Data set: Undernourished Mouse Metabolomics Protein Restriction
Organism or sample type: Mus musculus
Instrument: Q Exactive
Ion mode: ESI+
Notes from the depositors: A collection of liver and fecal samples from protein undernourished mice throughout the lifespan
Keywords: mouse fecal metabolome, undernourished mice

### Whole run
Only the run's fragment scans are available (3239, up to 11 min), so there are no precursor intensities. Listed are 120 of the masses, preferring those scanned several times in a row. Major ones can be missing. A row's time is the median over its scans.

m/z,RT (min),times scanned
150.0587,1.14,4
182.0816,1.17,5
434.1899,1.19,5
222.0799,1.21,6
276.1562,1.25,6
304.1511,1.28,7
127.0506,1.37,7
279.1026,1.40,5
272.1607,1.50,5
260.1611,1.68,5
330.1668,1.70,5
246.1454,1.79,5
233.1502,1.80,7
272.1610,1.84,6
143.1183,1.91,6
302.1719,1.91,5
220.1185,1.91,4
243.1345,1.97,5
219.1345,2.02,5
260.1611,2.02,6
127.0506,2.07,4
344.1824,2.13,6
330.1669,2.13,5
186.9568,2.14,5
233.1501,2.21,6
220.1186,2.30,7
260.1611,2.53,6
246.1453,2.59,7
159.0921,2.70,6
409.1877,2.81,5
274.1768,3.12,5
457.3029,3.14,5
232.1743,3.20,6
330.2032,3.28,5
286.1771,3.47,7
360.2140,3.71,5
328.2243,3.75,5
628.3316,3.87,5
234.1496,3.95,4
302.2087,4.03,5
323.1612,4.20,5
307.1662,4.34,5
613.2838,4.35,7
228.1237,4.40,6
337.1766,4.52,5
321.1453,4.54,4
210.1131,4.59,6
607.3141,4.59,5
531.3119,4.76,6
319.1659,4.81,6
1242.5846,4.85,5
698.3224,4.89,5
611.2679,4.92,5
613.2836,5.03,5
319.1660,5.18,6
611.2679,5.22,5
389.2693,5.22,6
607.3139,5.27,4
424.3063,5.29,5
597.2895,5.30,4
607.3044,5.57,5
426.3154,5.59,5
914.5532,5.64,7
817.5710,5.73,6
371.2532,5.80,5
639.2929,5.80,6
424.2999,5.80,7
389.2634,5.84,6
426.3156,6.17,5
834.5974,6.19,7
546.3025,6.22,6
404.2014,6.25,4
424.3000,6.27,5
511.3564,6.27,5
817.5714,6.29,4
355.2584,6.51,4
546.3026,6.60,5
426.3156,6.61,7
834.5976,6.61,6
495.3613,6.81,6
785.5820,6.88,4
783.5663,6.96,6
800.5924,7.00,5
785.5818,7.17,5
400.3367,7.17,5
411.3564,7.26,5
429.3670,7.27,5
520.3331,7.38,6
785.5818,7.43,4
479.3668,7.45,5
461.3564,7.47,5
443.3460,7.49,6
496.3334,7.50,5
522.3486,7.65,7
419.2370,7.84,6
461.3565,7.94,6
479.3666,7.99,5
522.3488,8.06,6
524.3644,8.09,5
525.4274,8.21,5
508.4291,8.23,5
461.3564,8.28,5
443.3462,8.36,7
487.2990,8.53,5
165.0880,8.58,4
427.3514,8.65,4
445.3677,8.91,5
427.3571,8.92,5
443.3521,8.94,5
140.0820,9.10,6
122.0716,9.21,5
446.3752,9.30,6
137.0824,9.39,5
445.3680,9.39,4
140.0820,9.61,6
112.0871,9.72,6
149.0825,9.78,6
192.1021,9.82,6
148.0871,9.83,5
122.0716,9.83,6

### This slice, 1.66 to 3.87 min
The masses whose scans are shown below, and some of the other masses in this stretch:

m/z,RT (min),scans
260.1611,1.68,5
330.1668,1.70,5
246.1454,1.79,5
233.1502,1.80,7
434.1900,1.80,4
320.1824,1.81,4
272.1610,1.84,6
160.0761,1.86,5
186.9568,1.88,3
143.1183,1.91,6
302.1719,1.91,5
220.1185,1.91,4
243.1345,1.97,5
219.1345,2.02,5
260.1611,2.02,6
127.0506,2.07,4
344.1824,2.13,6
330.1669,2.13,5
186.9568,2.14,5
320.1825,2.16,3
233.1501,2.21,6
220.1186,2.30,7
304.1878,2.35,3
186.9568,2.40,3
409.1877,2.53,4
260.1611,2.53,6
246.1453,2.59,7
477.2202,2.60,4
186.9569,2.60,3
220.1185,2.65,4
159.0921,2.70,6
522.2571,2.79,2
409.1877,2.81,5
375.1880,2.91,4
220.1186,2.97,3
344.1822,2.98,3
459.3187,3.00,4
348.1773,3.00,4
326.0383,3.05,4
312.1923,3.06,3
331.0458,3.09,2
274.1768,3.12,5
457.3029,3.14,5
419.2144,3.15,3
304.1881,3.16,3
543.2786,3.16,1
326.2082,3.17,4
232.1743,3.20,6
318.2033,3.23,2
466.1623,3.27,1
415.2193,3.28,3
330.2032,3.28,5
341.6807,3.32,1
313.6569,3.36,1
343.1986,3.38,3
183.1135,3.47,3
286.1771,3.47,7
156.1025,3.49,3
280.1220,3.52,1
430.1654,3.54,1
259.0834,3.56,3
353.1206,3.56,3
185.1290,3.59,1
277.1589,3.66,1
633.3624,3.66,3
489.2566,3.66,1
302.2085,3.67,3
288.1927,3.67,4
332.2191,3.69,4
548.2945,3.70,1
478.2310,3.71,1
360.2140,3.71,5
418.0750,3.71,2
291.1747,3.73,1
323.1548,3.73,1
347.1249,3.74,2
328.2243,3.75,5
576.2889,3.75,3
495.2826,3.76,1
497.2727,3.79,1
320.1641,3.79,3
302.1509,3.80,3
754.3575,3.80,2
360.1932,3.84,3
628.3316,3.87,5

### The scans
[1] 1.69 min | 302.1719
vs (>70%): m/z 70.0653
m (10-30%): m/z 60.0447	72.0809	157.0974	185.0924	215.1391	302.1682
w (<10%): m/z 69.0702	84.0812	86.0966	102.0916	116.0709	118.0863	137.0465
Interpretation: Likely Ser-Pro-Val, CC(C)C(NC(=O)C1CCCN1C(=O)C(N)CO)C(=O)O or a close isomer (C13H23N3O5, [M+H]+). Estimated probability 0.73.
Peak assignments: 60.0447 C2H6NO+; 70.0653 C4H8N+; 72.0809 C4H10N+; 84.0812 C5H10N+; 86.0966 C5H12N+; 102.0916 C5H12NO+; 116.0709 C5H10NO2+; 118.0863 C5H12NO2+; 157.0974 C7H13N2O2+; 185.0924 C8H13N2O3+; 215.1391 C10H19N2O3+ loss of C3H5NO2; 302.1682 C13H24N3O5+ (precursor)

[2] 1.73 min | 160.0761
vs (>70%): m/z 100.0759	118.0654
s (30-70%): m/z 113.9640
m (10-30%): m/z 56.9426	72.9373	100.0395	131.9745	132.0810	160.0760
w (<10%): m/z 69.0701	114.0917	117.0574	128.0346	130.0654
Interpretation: Ion formula C10H10NO+; adduct and structure open.

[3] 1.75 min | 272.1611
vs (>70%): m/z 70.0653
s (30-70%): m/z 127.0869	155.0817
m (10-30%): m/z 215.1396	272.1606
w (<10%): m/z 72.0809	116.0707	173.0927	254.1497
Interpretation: [M+H]+ of C12H21N3O4; a weak lead is Gly-Pro-Val, CC(C)C(NC(=O)C1CCCN1C(=O)CN)C(=O)O or something close to it. Estimated probability 0.68.
Peak assignments: 70.0653 C4H8N+; 72.0809 C4H10N+; 116.0707 C5H10NO2+; 127.0869 C6H11N2O+; 155.0817 C7H11N2O2+; 173.0927 C7H13N2O3+ loss of C5H9NO; 215.1396 C10H19N2O3+ loss of C2H3NO; 272.1606 C12H22N3O4+ (precursor)

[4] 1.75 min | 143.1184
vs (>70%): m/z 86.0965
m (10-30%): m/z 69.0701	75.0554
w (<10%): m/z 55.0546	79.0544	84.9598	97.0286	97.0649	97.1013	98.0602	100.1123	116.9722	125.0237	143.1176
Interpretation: C7H15N2O+; most likely C7H14N2O as [M+H]+. No structure assigned. Estimated probability 0.82.
Peak assignments: 55.0546 C4H7+ loss of C3H8N2O; 69.0701 C5H9+ loss of C2H6N2O; 75.0554 C2H7N2O+ loss of C5H8; 86.0965 C5H12N+ loss of C2H3NO; 97.0649 C6H9O+ loss of CH6N2; 100.1123 C6H14N+ loss of HNCO; 143.1176 C7H15N2O+ (precursor)

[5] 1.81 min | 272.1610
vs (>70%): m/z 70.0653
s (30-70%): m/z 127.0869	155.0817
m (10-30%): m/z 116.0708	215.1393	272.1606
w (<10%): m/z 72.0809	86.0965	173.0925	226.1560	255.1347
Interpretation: [M+H]+ of C12H21N3O4; a weak lead is Gly-Pro-Val, CC(C)C(NC(=O)C1CCCN1C(=O)CN)C(=O)O or something close to it. Estimated probability 0.68.
Peak assignments: 70.0653 C4H8N+; 72.0809 C4H10N+; 116.0708 C5H10NO2+; 127.0869 C6H11N2O+; 155.0817 C7H11N2O2+; 173.0925 C7H13N2O3+ loss of C5H9NO; 215.1393 C10H19N2O3+ loss of C2H3NO; 272.1606 C12H22N3O4+ (precursor)

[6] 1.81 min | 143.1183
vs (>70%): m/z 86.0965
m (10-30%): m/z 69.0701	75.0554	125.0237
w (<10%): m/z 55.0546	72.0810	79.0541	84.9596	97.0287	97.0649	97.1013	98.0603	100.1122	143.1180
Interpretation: C7H15N2O+; most likely C7H14N2O as [M+H]+. No structure assigned. Estimated probability 0.82.
Peak assignments: 55.0546 C4H7+ loss of C3H8N2O; 69.0701 C5H9+ loss of C2H6N2O; 75.0554 C2H7N2O+ loss of C5H8; 86.0965 C5H12N+ loss of C2H3NO; 97.0649 C6H9O+ loss of CH6N2; 143.1180 C7H15N2O+ (precursor)

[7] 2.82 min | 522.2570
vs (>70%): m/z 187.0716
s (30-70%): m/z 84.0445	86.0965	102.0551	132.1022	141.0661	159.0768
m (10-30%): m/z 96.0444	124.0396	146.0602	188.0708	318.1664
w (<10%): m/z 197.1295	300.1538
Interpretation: Likely Ser-phe, NC(CO)C(=O)NC(Cc1ccccc1)C(=O)O or a close isomer (C12H16N2O4, [2M+NH4]+). This ion alone may not settle the call. Estimated probability 0.71.
Peak assignments: 84.0445 C4H6NO+; 86.0965 C5H12N+; 96.0444 C5H6NO+; 102.0551 C4H8NO2+; 124.0396 C6H6NO2+; 132.1022 C6H14NO2+; 141.0661 C6H9N2O2+; 146.0602 C9H8NO+; 159.0768 C6H11N2O3+; 187.0716 C7H11N2O4+; 188.0708 C11H10NO2+; 197.1295 C10H17N2O2+; 318.1664 C13H24N3O6+

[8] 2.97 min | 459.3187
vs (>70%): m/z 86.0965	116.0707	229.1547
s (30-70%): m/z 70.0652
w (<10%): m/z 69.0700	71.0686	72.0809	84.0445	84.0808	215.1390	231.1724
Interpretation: Best ion formula, uncertain: C22H43N4O6+. This spectrum alone may not be enough to confirm it. Estimated probability 0.79.
Peak assignments: 69.0700 C5H9+; 70.0652 C4H8N+; 72.0809 C4H10N+; 86.0965 C5H12N+; 116.0707 C5H10NO2+; 229.1547 C11H21N2O3+

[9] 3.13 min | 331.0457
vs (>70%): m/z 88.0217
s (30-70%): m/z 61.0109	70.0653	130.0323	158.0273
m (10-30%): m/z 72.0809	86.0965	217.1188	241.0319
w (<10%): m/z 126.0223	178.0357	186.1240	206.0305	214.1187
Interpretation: C9H19N2O5S3+; most likely C9H18N2O5S3 as [M+H]+. No structure assigned. Estimated probability 0.86. Class: Carboxylic acids and derivatives.
Ranked candidates for C9H18N2O5S3 [M+H]+: CSCSCC(NC(C)=O)C(=O)NCCS(=O)(=O)O 50%; something else 50%
Peak assignments: 61.0109 C2H5S+; 70.0653 C4H8N+; 72.0809 C4H10N+; 86.0965 C5H12N+; 88.0217 C3H6NS+; 126.0223 C2H8NO3S+; 130.0323 C5H8NOS+; 158.0273 C6H8NO2S+; 178.0357 C6H12NOS2+; 206.0305 C7H12NO2S2+; 241.0319 C6H13N2O4S2+ loss of C3H6OS

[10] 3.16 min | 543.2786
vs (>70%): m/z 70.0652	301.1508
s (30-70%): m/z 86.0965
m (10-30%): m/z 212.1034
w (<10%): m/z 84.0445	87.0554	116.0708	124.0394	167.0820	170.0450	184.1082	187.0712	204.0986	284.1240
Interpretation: C23H39N6O9+; most likely C23H38N6O9 as [M+H]+. No structure assigned. Estimated probability 0.89.
Peak assignments: 70.0652 C4H8N+; 84.0445 C4H6NO+; 86.0965 C5H12N+; 87.0554 C3H7N2O+; 116.0708 C5H10NO2+; 124.0394 C6H6NO2+; 167.0820 C8H11N2O2+; 170.0450 C7H8NO4+; 184.1082 C8H14N3O2+; 187.0712 C7H11N2O4+; 204.0986 C7H14N3O4+; 212.1034 C9H14N3O3+; 284.1240 C12H18N3O5+

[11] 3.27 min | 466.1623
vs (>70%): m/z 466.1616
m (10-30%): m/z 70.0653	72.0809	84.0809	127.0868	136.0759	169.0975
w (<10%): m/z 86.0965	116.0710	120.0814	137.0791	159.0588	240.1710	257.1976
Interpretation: Low-mass fragments fit 169.0975 C8H13N2O2+, 136.0759 C8H10NO+, 127.0868 C6H11N2O+, 120.0814 C8H10N+, 116.0710 C5H10NO2+, 86.0965 C5H12N+, 84.0809 C5H10N+, 72.0809 C4H10N+, 70.0653 C4H8N+. Formula candidates: C19H29N3NaO7S+ 0.24.

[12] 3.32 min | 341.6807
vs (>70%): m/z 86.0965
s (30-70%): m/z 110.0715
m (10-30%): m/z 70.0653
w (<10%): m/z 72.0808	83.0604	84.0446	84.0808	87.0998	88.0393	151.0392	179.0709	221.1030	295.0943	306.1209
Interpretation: Low-mass fragments fit 110.0715 C5H8N3+, 88.0393 C3H6NO2+, 86.0965 C5H12N+, 72.0808 C4H10N+, 70.0653 C4H8N+.

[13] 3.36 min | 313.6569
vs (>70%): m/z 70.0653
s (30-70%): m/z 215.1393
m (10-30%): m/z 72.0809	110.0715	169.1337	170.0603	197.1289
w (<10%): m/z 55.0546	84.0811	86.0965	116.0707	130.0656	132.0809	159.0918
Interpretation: Low-mass fragments fit 110.0715 C5H8N3+, 72.0809 C4H10N+, 70.0653 C4H8N+.

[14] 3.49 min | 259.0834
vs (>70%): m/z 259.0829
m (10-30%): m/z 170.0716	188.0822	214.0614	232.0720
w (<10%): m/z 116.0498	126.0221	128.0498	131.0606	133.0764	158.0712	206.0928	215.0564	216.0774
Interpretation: C12H11N4O3+; most likely C12H10N4O3 as [M+H]+. No structure assigned. Estimated probability 0.96.
Ranked candidates for C12H10N4O3 [M+H]+: 11-hydroxylumichrome, Cc1cc2nc3[nH]c(=O)[nH]c(=O)c3nc2cc1CO 30%; 8-(hydroxymethyl)-7-methyl-1H-benzo[g]pteridine-2,4-dione, Cc1cc2nc3c(=O)[nH]c(=O)nc-3[nH]c2cc1CO (in silico) 6%; something else 64%
Peak assignments: 128.0498 C9H6N+; 131.0606 C8H7N2+; 133.0764 C8H9N2+; 158.0712 C9H8N3+; 170.0716 C10H8N3+ loss of C2H3NO3; 188.0822 C10H10N3O+ loss of C2HNO2; 214.0614 C11H8N3O2+ loss of CH3NO; 215.0564 C10H7N4O2+ loss of C2H4O; 216.0774 C11H10N3O2+ loss of HNCO; 232.0720 C11H10N3O3+ loss of HCN; 259.0829 C12H11N4O3+ (precursor)

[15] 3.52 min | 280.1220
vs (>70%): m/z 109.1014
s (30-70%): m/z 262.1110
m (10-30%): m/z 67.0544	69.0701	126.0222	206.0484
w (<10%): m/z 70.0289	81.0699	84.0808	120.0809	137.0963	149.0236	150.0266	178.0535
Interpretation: C11H22NO5S+; most likely C11H21NO5S as [M+H]+. No structure assigned. Estimated probability 0.75.
Peak assignments: 67.0544 C5H7+; 69.0701 C5H9+; 70.0289 C3H4NO+; 81.0699 C6H9+; 84.0808 C5H10N+; 109.1014 C8H13+; 120.0809 C8H10N+; 126.0222 C2H8NO3S+; 137.0963 C9H13O+; 149.0236 C8H5O3+; 178.0535 C6H12NO3S+; 206.0484 C7H12NO4S+ loss of C4H10O; 262.1110 C11H20NO4S+ loss of H2O

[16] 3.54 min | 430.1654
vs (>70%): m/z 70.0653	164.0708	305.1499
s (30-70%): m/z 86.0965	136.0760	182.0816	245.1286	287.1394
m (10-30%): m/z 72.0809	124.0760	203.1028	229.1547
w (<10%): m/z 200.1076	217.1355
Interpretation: Formula candidates: C18H28N3O7S+ 0.60. The first would be C18H27N3O7S as [M+H]+. Assuming C18H28N3O7S+: assigned product ions: 305.1499 C16H21N2O4+, 287.1394 C16H19N2O3+, 245.1286 C14H17N2O2+, 229.1547 C11H21N2O3+, 203.1028 C8H15N2O4+, 200.1076 C13H14NO+, 182.0816 C9H12NO3+, 164.0708 C9H10NO2+, 136.0760 C8H10NO+, 124.0760 C7H10NO+, 86.0965 C5H12N+, 72.0809 C4H10N+, 70.0653 C4H8N+.

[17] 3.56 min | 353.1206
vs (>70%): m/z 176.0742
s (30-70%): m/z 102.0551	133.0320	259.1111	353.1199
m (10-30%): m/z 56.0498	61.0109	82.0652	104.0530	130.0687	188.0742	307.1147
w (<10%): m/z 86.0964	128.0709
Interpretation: C13H25N2O5S2+; most likely C13H24N2O5S2 as [M+H]+. No structure assigned. Estimated probability 0.98.
Ranked candidates for C13H24N2O5S2 [M+H]+: CSCCC(NC(=O)C(C)NC(CCSC)C(=O)O)C(=O)O (in silico) 8%; CSCCC(NC(=O)C(CCSC)NC(=O)C(C)O)C(=O)O (in silico) 6%; something else 86%
Peak assignments: 56.0498 C3H6N+; 61.0109 C2H5S+; 82.0652 C5H8N+; 86.0964 C5H12N+; 102.0551 C4H8NO2+; 104.0530 C4H10NS+; 128.0709 C6H10NO2+; 130.0687 C6H12NS+; 133.0320 C5H9O2S+; 176.0742 C7H14NO2S+; 188.0742 C8H14NO2S+; 259.1111 C11H19N2O3S+ loss of C2H6O2S; 307.1147 C12H23N2O3S2+ loss of CH2O2; 353.1199 C13H25N2O5S2+ (precursor)

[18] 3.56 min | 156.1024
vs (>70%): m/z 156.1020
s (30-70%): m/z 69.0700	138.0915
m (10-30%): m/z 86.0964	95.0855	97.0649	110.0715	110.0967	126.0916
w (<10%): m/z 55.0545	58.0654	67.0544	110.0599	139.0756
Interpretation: Ion formula C8H14NO2+; adduct and structure open. Estimated probability 0.99.
Peak assignments: 55.0545 C4H7+; 58.0654 C3H8N+ loss of C5H6O2; 67.0544 C5H7+ loss of C3H7NO2; 69.0700 C5H9+ loss of C3H5NO2; 86.0964 C5H12N+ loss of C3H2O2; 95.0855 C7H11+ loss of CH3NO2; 97.0649 C6H9O+ loss of C2H5NO; 110.0599 C6H8NO+ loss of C2H6O; 110.0967 C7H12N+ loss of CH2O2; 126.0916 C7H12NO+ loss of CH2O; 138.0915 C8H12NO+ loss of H2O; 139.0756 C8H11O2+ loss of NH3; 156.1020 C8H14NO2+ (precursor)

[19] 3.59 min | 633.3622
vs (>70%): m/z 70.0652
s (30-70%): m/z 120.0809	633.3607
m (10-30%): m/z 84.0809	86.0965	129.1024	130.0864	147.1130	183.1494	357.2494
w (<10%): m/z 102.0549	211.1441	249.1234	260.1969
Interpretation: C31H49N6O8+; most likely C31H48N6O8 as [M+H]+. No structure assigned. Estimated probability 1.00.
Ranked candidates for C31H48N6O8 [M+H]+: CCC(C)C(NC(=O)C1CCCN1C(=O)C(CCC(=O)O)NC(=O)C(N)Cc1ccccc1)C(=O)NC(CCCCN)C(=O)O (in silico) 12%; CCC(C)C(NC(=O)C1CCCN1C(=O)C(Cc1ccccc1)NC(=O)C(N)CCC(=O)O)C(=O)NC(CCCCN)C(=O)O (in silico) 8%; something else 80%
Peak assignments: 70.0652 C4H8N+; 84.0809 C5H10N+; 86.0965 C5H12N+; 102.0549 C4H8NO2+; 120.0809 C8H10N+; 129.1024 C6H13N2O+; 130.0864 C6H12NO2+; 147.1130 C6H15N2O2+; 183.1494 C10H19N2O+; 211.1441 C11H19N2O2+; 249.1234 C13H17N2O3+; 260.1969 C12H26N3O3+; 357.2494 C17H33N4O4+; 633.3607 C31H49N6O8+ (precursor)

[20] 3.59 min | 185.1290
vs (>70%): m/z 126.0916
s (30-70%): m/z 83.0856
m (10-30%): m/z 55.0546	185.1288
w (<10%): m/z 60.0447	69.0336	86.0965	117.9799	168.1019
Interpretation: Ion formula C9H17N2O2+; adduct and structure open. Estimated probability 0.94.
Peak assignments: 55.0546 C4H7+; 83.0856 C6H11+; 86.0965 C5H12N+ loss of C4H5NO2; 126.0916 C7H12NO+ loss of C2H5NO; 168.1019 C9H14NO2+ loss of NH3; 185.1288 C9H17N2O2+ (precursor)

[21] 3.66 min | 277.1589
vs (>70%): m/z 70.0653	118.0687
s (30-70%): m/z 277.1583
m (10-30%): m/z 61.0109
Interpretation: C12H25N2O3S+; most likely C12H24N2O3S as [M+H]+. No structure assigned. Estimated probability 0.99.
Peak assignments: 61.0109 C2H5S+; 70.0653 C4H8N+; 118.0687 C5H12NS+; 277.1583 C12H25N2O3S+ (precursor)

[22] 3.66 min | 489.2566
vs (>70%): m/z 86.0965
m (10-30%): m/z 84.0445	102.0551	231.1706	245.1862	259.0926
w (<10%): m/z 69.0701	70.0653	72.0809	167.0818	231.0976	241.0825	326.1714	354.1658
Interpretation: C21H37N4O9+; most likely C21H36N4O9 as [M+H]+. No structure assigned. Estimated probability 0.96.
Peak assignments: 69.0701 C5H9+; 70.0653 C4H8N+; 72.0809 C4H10N+; 84.0445 C4H6NO+; 86.0965 C5H12N+; 102.0551 C4H8NO2+; 167.0818 C8H11N2O2+; 231.0976 C9H15N2O5+; 231.1706 C11H23N2O3+; 241.0825 C10H13N2O5+; 245.1862 C12H25N2O3+; 259.0926 C10H15N2O6+; 326.1714 C15H24N3O5+; 354.1658 C16H24N3O6+

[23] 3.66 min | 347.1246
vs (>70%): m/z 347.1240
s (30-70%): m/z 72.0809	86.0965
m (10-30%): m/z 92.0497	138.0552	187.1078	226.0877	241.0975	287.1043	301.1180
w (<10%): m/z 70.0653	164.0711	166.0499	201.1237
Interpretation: Ion formula C17H19N2O6+; adduct and structure open. Estimated probability 0.91.
Peak assignments: 70.0653 C4H8N+; 72.0809 C4H10N+; 86.0965 C5H12N+; 92.0497 C6H6N+; 138.0552 C7H8NO2+; 164.0711 C9H10NO2+; 166.0499 C8H8NO3+; 241.0975 C14H13N2O2+; 301.1180 C16H17N2O4+ loss of CH2O2; 347.1240 C17H19N2O6+ (precursor)

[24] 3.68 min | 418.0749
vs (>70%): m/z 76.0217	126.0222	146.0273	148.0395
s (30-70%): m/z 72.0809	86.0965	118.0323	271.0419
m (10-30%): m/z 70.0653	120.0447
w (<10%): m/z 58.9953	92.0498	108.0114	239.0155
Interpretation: Best ion formula, uncertain: C15H20N3O7S2+. Estimated probability 0.52.
Peak assignments: 58.9953 C2H3S+; 70.0653 C4H8N+; 72.0809 C4H10N+; 76.0217 C2H6NS+; 86.0965 C5H12N+; 92.0498 C6H6N+; 108.0114 C2H6NO2S+; 118.0323 C4H8NOS+; 120.0447 C7H6NO+; 126.0222 C2H8NO3S+; 146.0273 C5H8NO2S+; 148.0395 C8H6NO2+; 271.0419 C7H15N2O5S2+

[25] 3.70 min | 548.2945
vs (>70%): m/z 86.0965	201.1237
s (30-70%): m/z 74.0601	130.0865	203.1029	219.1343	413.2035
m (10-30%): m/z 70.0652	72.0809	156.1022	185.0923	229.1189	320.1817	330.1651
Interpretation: C23H42N5O10+; most likely C23H41N5O10 as [M+H]+. No structure assigned. Estimated probability 0.95.
Peak assignments: 70.0652 C4H8N+; 72.0809 C4H10N+; 74.0601 C3H8NO+; 86.0965 C5H12N+; 130.0865 C6H12NO2+; 156.1022 C8H14NO2+; 185.0923 C8H13N2O3+; 201.1237 C9H17N2O3+; 203.1029 C8H15N2O4+; 219.1343 C9H19N2O4+; 229.1189 C10H17N2O4+; 320.1817 C13H26N3O6+; 330.1651 C14H24N3O6+; 413.2035 C18H29N4O7+

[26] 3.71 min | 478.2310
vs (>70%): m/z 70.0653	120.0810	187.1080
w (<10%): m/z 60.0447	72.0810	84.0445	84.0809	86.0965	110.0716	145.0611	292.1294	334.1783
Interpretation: C22H32N5O7+; most likely C22H31N5O7 as [M+H]+. No structure assigned. Estimated probability 0.94.
Ranked candidates for C22H31N5O7 [M+H]+: CC(NC(=O)C1CCCN1C(=O)C(Cc1ccccc1)NC(=O)C(CO)NC(=O)CN)C(=O)O (in silico) 10%; something else 90%
Peak assignments: 60.0447 C2H6NO+; 70.0653 C4H8N+; 86.0965 C5H12N+; 110.0716 C5H8N3+; 120.0810 C8H10N+; 187.1080 C8H15N2O3+

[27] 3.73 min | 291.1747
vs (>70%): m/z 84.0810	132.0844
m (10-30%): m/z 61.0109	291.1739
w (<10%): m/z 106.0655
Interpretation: C13H27N2O3S+; most likely C13H26N2O3S as [M+H]+. No structure assigned. Estimated probability 0.99.
Peak assignments: 61.0109 C2H5S+; 84.0810 C5H10N+; 132.0844 C6H14NS+; 291.1739 C13H27N2O3S+ (precursor)

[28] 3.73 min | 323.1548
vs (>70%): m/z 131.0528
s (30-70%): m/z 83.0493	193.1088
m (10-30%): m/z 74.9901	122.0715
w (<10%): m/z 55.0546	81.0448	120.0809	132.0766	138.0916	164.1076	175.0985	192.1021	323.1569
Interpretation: Low-mass fragments fit 122.0715 C6H8N3+, 83.0493 C5H7O+, 81.0448 C4H5N2+, 55.0546 C4H7+. Formula candidates: C15H23N4O2S+ 0.26.

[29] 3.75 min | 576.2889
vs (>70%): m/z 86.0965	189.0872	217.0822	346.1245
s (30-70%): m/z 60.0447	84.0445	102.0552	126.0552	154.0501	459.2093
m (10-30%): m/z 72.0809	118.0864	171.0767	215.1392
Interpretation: C24H42N5O11+; most likely C24H41N5O11 as [M+H]+. No structure assigned. Estimated probability 0.95.
Peak assignments: 60.0447 C2H6NO+; 72.0809 C4H10N+; 84.0445 C4H6NO+; 86.0965 C5H12N+; 102.0552 C4H8NO2+; 118.0864 C5H12NO2+; 126.0552 C6H8NO2+; 154.0501 C7H8NO3+; 171.0767 C7H11N2O3+; 189.0872 C7H13N2O4+; 215.1392 C10H19N2O3+; 217.0822 C8H13N2O5+; 346.1245 C13H20N3O8+; 459.2093 C19H31N4O9+

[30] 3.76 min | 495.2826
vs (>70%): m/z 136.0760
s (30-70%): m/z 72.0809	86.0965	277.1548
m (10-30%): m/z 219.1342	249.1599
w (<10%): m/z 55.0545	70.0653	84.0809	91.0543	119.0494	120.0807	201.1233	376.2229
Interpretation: C24H39N4O7+; most likely C24H38N4O7 as [M+H]+. No structure assigned. Estimated probability 0.99.
Peak assignments: 55.0545 C4H7+; 70.0653 C4H8N+; 72.0809 C4H10N+; 84.0809 C5H10N+; 86.0965 C5H12N+; 91.0543 C7H7+; 119.0494 C8H7O+; 120.0807 C8H10N+; 136.0760 C8H10NO+; 201.1233 C9H17N2O3+; 219.1342 C9H19N2O4+; 249.1599 C14H21N2O2+; 277.1548 C15H21N2O3+; 376.2229 C20H30N3O4+

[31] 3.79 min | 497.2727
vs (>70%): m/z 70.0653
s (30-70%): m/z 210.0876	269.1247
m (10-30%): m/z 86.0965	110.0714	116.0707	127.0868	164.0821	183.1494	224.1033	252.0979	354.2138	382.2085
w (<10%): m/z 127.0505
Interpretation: C22H37N6O7+; most likely C22H36N6O7 as [M+H]+. No structure assigned. Estimated probability 1.00. Class: Polypeptides.
Peak assignments: 70.0653 C4H8N+; 86.0965 C5H12N+; 110.0714 C5H8N3+; 116.0707 C5H10NO2+; 127.0505 C5H7N2O2+; 127.0868 C6H11N2O+; 164.0821 C8H10N3O+; 183.1494 C10H19N2O+; 210.0876 C9H12N3O3+; 224.1033 C10H14N3O3+; 252.0979 C11H14N3O4+; 269.1247 C11H17N4O4+; 354.2138 C16H28N5O4+; 382.2085 C17H28N5O5+

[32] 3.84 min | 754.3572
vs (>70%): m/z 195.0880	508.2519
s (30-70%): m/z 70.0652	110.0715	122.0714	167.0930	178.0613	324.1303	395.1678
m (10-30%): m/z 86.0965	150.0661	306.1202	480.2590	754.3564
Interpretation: Low-mass fragments fit 167.0930 C7H11N4O+, 122.0714 C6H8N3+, 110.0715 C5H8N3+, 86.0965 C5H12N+, 70.0652 C4H8N+. Formula candidates: C27H56N5O19+ 0.15.

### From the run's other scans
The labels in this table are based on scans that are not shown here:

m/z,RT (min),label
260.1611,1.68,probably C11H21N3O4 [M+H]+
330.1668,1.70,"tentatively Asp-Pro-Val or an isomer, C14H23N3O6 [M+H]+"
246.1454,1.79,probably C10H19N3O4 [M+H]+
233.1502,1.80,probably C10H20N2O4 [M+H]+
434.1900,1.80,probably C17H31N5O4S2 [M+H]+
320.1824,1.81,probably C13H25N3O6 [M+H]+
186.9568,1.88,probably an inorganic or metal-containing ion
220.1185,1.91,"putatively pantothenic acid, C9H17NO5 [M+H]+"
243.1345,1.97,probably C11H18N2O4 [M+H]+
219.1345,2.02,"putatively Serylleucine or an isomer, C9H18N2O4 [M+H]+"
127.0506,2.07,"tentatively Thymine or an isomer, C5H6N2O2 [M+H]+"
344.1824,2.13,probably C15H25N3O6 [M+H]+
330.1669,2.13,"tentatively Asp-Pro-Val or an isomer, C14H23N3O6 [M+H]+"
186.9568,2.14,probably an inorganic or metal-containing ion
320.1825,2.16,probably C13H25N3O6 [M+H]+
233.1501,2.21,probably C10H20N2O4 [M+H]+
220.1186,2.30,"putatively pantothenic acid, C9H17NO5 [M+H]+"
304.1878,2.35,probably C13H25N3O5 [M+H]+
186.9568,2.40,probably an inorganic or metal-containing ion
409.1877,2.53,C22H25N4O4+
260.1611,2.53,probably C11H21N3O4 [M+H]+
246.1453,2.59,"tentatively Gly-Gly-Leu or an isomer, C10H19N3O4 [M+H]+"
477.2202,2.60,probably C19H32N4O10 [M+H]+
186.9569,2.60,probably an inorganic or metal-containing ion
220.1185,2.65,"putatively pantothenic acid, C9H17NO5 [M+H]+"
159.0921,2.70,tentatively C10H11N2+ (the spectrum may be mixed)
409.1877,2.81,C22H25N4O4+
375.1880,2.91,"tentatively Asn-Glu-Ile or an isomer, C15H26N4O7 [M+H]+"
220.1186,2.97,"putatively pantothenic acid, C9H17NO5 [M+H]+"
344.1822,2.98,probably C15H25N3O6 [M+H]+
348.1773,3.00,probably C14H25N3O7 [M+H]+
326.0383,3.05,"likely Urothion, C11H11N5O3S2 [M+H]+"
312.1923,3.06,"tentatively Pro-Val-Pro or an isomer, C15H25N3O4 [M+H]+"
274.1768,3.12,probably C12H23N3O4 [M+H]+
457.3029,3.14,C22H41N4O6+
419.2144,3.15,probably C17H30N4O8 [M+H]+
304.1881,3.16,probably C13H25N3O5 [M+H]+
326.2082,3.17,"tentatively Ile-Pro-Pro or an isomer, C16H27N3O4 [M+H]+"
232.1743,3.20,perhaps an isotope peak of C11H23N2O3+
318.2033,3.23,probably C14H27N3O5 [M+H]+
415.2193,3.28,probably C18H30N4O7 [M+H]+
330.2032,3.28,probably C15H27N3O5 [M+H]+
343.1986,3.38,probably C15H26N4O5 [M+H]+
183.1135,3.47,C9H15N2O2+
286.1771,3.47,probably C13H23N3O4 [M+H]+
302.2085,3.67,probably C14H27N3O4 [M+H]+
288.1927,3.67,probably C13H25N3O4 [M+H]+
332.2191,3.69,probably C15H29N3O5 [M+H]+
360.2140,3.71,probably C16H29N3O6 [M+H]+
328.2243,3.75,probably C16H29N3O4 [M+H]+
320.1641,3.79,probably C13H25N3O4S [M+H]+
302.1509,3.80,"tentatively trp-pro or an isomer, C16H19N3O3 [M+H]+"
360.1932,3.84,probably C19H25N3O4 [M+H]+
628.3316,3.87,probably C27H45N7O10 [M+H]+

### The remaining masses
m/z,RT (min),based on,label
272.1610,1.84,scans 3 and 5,"tentatively Gly-Pro-Val or an isomer, C12H21N3O4 [M+H]+"
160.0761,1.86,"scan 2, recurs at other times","probably C10H10NO+ (perhaps background, or a peak's tail)"
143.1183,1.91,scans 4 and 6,probably C7H14N2O [M+H]+
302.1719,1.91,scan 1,"likely Ser-Pro-Val or an isomer, C13H23N3O5 [M+H]+"
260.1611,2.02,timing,probably [M+NH4]+ of the molecule that gives 243.1345 (C11H18N2O4)
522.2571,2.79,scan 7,"likely Ser-phe or an isomer, C12H16N2O4 [2M+NH4]+"
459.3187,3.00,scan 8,tentatively C22H43N4O6+
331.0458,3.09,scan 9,probably C9H18N2O5S3 [M+H]+
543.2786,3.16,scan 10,probably C23H38N6O9 [M+H]+
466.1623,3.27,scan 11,unlabelled
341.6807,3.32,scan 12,unlabelled
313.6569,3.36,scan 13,unlabelled
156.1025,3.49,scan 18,C8H14NO2+
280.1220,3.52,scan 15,probably C11H21NO5S [M+H]+
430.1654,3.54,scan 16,unlabelled
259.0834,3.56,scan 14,probably C12H10N4O3 [M+H]+
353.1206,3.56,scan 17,probably C13H24N2O5S2 [M+H]+
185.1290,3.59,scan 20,C9H17N2O2+
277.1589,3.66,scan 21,probably C12H24N2O3S [M+H]+
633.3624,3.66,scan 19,probably C31H48N6O8 [M+H]+
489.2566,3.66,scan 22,probably C21H36N4O9 [M+H]+
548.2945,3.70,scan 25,probably C23H41N5O10 [M+H]+
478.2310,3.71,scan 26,probably C22H31N5O7 [M+H]+
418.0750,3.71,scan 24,tentatively C15H20N3O7S2+
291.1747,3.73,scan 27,probably C13H26N2O3S [M+H]+
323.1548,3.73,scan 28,unlabelled
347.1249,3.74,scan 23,C17H19N2O6+
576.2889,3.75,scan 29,probably C24H41N5O11 [M+H]+
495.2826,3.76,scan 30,probably C24H38N4O7 [M+H]+
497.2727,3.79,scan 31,probably C22H36N6O7 [M+H]+
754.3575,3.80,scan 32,unlabelled

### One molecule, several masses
- At 1.97 min, 2 masses probably come from one molecule, C11H18N2O4: 243.1345 [M+H]+ and 260.1611 [M+NH4]+.